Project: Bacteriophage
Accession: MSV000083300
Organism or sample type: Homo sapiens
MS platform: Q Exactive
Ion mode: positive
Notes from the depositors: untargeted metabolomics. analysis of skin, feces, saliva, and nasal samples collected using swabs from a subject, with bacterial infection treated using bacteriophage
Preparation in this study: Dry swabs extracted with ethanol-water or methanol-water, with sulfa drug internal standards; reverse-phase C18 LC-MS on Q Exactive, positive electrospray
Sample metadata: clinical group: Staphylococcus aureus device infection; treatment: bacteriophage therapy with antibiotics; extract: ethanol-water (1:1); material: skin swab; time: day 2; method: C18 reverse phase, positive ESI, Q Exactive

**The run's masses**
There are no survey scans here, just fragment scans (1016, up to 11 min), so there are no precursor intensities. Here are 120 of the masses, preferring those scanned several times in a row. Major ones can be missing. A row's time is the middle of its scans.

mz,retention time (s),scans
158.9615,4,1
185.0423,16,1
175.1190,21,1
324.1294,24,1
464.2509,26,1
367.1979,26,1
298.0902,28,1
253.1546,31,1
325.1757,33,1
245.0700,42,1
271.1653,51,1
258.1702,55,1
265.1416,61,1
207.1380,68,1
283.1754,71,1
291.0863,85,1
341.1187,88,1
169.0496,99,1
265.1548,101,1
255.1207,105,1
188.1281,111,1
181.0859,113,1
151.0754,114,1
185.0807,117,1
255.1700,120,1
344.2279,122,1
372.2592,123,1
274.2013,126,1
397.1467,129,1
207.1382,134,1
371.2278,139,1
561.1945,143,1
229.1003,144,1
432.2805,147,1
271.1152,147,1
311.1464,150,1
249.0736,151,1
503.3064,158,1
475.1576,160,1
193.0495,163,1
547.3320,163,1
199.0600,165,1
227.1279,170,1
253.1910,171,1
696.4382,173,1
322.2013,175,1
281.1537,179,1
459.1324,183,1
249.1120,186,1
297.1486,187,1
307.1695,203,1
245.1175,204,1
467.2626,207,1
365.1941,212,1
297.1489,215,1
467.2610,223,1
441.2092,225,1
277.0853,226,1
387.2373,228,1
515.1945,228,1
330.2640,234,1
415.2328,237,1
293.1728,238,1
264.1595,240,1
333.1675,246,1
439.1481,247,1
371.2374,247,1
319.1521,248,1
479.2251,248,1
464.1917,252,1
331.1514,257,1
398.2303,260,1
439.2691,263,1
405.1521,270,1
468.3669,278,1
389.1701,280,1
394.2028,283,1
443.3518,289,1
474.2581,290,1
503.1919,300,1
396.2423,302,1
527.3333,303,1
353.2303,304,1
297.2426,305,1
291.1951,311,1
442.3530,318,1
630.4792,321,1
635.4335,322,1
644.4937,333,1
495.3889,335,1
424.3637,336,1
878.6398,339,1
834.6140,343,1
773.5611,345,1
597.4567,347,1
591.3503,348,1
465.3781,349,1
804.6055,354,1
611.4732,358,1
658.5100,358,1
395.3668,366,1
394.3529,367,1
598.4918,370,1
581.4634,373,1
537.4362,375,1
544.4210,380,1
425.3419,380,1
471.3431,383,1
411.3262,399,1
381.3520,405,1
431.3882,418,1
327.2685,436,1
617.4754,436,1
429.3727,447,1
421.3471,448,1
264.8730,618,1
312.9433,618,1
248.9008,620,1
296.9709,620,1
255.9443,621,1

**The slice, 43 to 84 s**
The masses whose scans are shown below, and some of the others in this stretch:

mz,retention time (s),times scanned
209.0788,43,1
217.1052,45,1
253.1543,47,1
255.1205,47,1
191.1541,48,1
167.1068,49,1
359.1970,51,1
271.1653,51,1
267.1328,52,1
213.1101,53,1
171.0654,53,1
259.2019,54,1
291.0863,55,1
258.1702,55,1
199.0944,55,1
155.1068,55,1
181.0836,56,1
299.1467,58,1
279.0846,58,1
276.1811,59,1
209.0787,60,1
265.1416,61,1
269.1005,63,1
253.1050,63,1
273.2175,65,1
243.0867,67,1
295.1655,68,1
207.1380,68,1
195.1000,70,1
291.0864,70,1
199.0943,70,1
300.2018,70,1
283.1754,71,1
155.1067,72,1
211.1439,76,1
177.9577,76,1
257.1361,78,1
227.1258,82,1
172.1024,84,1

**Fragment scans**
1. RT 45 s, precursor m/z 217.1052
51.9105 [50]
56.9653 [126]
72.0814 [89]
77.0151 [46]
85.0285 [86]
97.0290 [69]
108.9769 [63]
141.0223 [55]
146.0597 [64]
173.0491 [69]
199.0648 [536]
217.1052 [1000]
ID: Tentative composition C13H14NO2+. What was isolated is the M+1 isotope of that ion.

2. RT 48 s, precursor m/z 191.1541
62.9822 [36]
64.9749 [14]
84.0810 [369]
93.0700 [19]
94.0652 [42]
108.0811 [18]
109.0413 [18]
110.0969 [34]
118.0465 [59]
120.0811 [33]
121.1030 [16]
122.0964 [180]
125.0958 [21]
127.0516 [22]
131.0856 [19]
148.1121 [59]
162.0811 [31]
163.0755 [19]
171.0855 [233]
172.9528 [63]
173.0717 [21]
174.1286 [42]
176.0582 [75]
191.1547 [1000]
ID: The ion is C12H19N2+.
Annotated peaks:
  191.1547: C12H19N2+ (precursor)
  174.1286: C12H16N+
  148.1121: C10H14N+
  131.0856: C10H11+
  122.0964: C8H12N+
  120.0811: C8H10N+
  110.0969: C7H12N+
  108.0811: C7H10N+
  94.0652: C6H8N+
  93.0700: C7H9+
  84.0810: C5H10N+

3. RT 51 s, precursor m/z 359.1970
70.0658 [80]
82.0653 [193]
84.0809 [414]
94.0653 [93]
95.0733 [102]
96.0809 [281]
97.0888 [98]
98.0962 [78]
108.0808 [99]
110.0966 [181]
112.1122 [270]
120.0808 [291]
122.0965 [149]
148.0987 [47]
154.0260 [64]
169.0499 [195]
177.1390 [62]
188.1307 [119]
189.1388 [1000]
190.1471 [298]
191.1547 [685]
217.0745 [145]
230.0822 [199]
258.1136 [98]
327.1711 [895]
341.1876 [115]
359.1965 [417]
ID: Ion C20H27N2O4+, likely [M+H]+ of C20H26N2O4; structure open.
Annotated peaks:
  359.1965: C20H27N2O4+ (precursor)
  327.1711: C19H23N2O3+
  258.1136: C15H16NO3+
  230.0822: C13H12NO3+
  217.0745: C12H11NO3+•
  191.1547: C12H19N2+
  190.1471: C12H18N2+•
  189.1388: C12H17N2+
  188.1307: C12H16N2+•
  177.1390: C11H17N2+
  169.0499: C8H9O4+
  122.0965: C8H12N+
  120.0808: C8H10N+
  112.1122: C7H14N+
  110.0966: C7H12N+
  108.0808: C7H10N+
  98.0962: C6H12N+
  96.0809: C6H10N+
  94.0653: C6H8N+
  84.0809: C5H10N+
  82.0653: C5H8N+
  70.0658: C4H8N+

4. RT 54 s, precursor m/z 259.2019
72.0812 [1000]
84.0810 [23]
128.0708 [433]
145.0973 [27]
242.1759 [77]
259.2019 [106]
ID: Ion C13H27N2O3+, likely [M+H]+ of C13H26N2O3; structure open.
Annotated peaks:
  259.2019: C13H27N2O3+ (precursor)
  242.1759: C13H24NO3+
  128.0708: C6H10NO2+
  72.0812: C4H10N+

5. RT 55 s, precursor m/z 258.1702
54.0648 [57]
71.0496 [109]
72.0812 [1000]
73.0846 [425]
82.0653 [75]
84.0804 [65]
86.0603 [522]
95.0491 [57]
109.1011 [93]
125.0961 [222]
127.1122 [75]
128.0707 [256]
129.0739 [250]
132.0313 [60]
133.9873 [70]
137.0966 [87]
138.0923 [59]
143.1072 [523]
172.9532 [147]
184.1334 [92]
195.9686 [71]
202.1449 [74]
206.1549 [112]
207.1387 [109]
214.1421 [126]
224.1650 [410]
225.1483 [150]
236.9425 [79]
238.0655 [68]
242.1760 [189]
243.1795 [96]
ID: Tentative composition C13H24NO4+.
Annotated peaks:
  202.1449: C10H20NO3+
  184.1334: C10H18NO2+
  143.1072: C8H15O2+
  138.0923: C8H12NO+
  137.0966: C9H13O+
  128.0707: C6H10NO2+
  127.1122: C8H15O+
  125.0961: C8H13O+
  109.1011: C8H13+
  95.0491: C6H7O+
  86.0603: C4H8NO+
  84.0804: C5H10N+
  82.0653: C5H8N+
  72.0812: C4H10N+
  71.0496: C4H7O+

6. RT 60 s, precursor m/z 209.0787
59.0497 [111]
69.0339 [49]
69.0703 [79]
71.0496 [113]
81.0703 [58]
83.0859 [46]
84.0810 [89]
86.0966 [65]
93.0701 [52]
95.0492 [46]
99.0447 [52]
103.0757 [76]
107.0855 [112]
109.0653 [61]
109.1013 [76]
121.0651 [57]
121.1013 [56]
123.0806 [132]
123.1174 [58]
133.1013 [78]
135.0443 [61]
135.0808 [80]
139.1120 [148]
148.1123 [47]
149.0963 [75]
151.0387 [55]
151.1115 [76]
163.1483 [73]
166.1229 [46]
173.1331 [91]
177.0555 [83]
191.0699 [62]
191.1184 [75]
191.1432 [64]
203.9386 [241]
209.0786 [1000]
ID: Small ions: 151.0387 C8H7O3+, 123.0806 C8H11O+, 109.1013 C8H13+, 109.0653 C7H9O+, 107.0855 C8H11+, 103.0757 C5H11O2+, 95.0492 C6H7O+, 93.0701 C7H9+, 83.0859 C6H11+, 81.0703 C6H9+, 71.0496 C4H7O+, 69.0703 C5H9+, 69.0339 C4H5O+, 59.0497 C3H7O+. No formula scored well. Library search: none.

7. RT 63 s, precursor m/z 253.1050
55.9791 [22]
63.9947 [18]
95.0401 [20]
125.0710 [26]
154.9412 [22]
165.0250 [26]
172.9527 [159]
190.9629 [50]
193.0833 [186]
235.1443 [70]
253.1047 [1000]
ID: Ion C11H18NaO5+, likely [M+Na]+ of C11H18O5; structure open.

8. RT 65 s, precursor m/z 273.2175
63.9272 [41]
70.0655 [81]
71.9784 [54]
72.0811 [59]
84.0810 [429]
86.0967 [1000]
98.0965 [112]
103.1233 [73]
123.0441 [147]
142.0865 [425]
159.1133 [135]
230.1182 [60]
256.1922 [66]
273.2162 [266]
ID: Ion C14H29N2O3+, likely [M+H]+ of C14H28N2O3; structure open.
Annotated peaks:
  273.2162: C14H29N2O3+ (precursor)
  159.1133: C7H15N2O2+
  142.0865: C7H12NO2+
  123.0441: C7H7O2+
  103.1233: C5H15N2+
  98.0965: C6H12N+
  86.0967: C5H12N+
  84.0810: C5H10N+
  72.0811: C4H10N+
  70.0655: C4H8N+

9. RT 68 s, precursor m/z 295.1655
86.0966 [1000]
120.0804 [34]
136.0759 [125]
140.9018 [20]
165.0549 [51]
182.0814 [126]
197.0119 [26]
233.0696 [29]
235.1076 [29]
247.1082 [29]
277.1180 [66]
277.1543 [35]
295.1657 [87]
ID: Tentatively H-Leu-Tyr-OH, CC(C)CC(N)C(=O)NC(Cc1ccc(O)cc1)C(=O)O or a related isomer (C15H22N2O4, [M+H]+). Likely class: Carboxylic acids and derivatives.
Annotated peaks:
  295.1657: C15H23N2O4+ (precursor)
  182.0814: C9H12NO3+
  165.0549: C9H9O3+
  136.0759: C8H10NO+
  86.0966: C5H12N+

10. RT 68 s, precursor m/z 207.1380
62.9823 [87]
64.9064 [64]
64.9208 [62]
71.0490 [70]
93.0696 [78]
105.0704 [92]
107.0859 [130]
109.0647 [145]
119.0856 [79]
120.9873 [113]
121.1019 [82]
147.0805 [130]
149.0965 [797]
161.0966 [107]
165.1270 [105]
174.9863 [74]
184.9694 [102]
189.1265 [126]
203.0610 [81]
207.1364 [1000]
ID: Precursor loses H2O to 189.1265, C2H2O to 165.1270, C2H6O to 161.0966. Formula candidates: C13H19O2+, score 0.92. If C13H19O2+: assigned ions: 165.1270 C11H17O+, 161.0966 C11H13O+, 149.0965 C10H13O+, 147.0805 C10H11O+, 121.1019 C9H13+, 119.0856 C9H11+, 109.0647 C7H9O+, 107.0859 C8H11+, 105.0704 C8H9+, 93.0696 C7H9+, 71.0490 C4H7O+. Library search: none.

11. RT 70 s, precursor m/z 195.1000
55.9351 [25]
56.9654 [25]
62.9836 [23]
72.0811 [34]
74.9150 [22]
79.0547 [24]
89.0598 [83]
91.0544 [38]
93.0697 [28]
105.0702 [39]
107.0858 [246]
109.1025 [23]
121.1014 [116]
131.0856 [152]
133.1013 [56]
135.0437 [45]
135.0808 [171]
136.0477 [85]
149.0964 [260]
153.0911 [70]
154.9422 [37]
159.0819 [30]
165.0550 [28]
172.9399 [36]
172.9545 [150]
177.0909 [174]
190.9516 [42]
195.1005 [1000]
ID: Small ions: 153.0911 C9H13O2+, 149.0964 C10H13O+, 135.0808 C9H11O+, 133.1013 C10H13+, 131.0856 C10H11+, 121.1014 C9H13+, 107.0858 C8H11+, 105.0702 C8H9+, 93.0697 C7H9+, 91.0544 C7H7+, 89.0598 C4H9O2+, 72.0811 C4H10N+. No formula scored well. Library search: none.

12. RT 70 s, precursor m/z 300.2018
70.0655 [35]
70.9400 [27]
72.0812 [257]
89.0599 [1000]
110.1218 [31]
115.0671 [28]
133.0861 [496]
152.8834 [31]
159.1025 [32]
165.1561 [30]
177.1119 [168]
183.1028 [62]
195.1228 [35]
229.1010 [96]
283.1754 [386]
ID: The ion is C12H30NO7+.
Annotated peaks:
  283.1754: C12H27O7+
  133.0861: C6H13O3+
  89.0599: C4H9O2+

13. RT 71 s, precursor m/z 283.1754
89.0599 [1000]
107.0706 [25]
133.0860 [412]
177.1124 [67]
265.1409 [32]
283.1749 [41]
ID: Hexaethylene glycol, C12H26O7, [M+H]+, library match (level 2). SMILES OCCOCCOCCOCCOCCOCCO.
Annotated peaks:
  283.1749: C12H27O7+ (precursor)
  177.1124: C8H17O4+ (*CCOCCOCCOCCO)
  133.0860: C6H13O3+ (*CCOCCOCCO)
  89.0599: C4H9O2+ (*CCOCCO)

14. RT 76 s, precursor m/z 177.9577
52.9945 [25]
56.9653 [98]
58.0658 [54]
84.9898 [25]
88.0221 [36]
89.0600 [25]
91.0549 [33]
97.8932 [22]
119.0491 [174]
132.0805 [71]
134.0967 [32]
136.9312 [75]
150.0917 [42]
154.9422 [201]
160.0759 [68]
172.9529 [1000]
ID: Reads as inorganic or metal-containing ion.

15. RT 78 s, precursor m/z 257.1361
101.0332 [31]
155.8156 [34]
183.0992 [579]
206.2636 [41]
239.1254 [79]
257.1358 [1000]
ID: Tentative composition C11H22NaO5+.
Possible structures for C11H22O5 [M+Na]+ (probability):
  Xylarioic acid B, CCC(C)C(O)C(C)(O)C(O)C(C)C(=O)O 0.14
  Methyl 3,7,9-trihydroxydecanoate, COC(=O)CC(O)CCCC(O)CC(C)O 0.08
  something else 0.78
Annotated peaks:
  257.1358: C11H22NaO5+ (precursor)
  239.1254: C11H20NaO4+
  183.0992: C8H16NaO3+

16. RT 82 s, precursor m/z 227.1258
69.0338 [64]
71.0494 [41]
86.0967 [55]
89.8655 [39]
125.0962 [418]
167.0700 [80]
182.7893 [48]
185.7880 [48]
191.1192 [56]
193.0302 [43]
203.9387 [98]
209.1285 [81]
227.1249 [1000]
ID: Small ions: 86.0967 C5H12N+, 71.0494 C4H7O+. No formula scored well. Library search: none.

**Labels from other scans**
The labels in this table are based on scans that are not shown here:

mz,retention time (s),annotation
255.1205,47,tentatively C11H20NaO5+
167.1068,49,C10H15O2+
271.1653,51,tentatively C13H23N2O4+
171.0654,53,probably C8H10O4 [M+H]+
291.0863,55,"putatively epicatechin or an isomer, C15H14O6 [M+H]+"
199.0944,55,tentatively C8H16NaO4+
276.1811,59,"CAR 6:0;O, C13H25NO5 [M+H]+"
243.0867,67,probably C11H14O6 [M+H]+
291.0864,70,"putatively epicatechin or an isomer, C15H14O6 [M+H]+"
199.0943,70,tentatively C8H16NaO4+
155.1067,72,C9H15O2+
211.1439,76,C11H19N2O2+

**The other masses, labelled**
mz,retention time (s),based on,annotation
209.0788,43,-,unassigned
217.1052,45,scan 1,perhaps an isotope peak of C13H14NO2+
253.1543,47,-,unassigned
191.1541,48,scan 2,C12H19N2+
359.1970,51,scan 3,probably C20H26N2O4 [M+H]+
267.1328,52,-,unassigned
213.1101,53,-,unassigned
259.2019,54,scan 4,probably C13H26N2O3 [M+H]+
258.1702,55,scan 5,tentatively C13H24NO4+
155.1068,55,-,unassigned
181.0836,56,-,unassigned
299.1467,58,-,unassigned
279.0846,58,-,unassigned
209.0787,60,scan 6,unassigned
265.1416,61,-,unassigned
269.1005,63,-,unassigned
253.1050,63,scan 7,probably C11H18O5 [M+Na]+
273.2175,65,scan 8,probably C14H28N2O3 [M+H]+
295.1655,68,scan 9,"tentatively H-Leu-Tyr-OH or an isomer, C15H22N2O4 [M+H]+"
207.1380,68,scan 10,unassigned
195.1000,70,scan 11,unassigned
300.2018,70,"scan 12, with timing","probably [M+NH4]+ of the molecule that gives 283.1754 (putatively Hexaethylene glycol), usually a lab contaminant"
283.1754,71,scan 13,"putatively Hexaethylene glycol, C12H26O7 [M+H]+, usually a lab contaminant"
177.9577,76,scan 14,probably an inorganic or metal-containing ion
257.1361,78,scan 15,tentatively C11H22NaO5+
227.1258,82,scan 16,unassigned
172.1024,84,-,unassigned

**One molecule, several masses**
- At 71 s, 2 masses probably come from one molecule, putatively Hexaethylene glycol (C12H26O7), usually a lab contaminant: 283.1754 [M+H]+ and 300.2018 [M+NH4]+.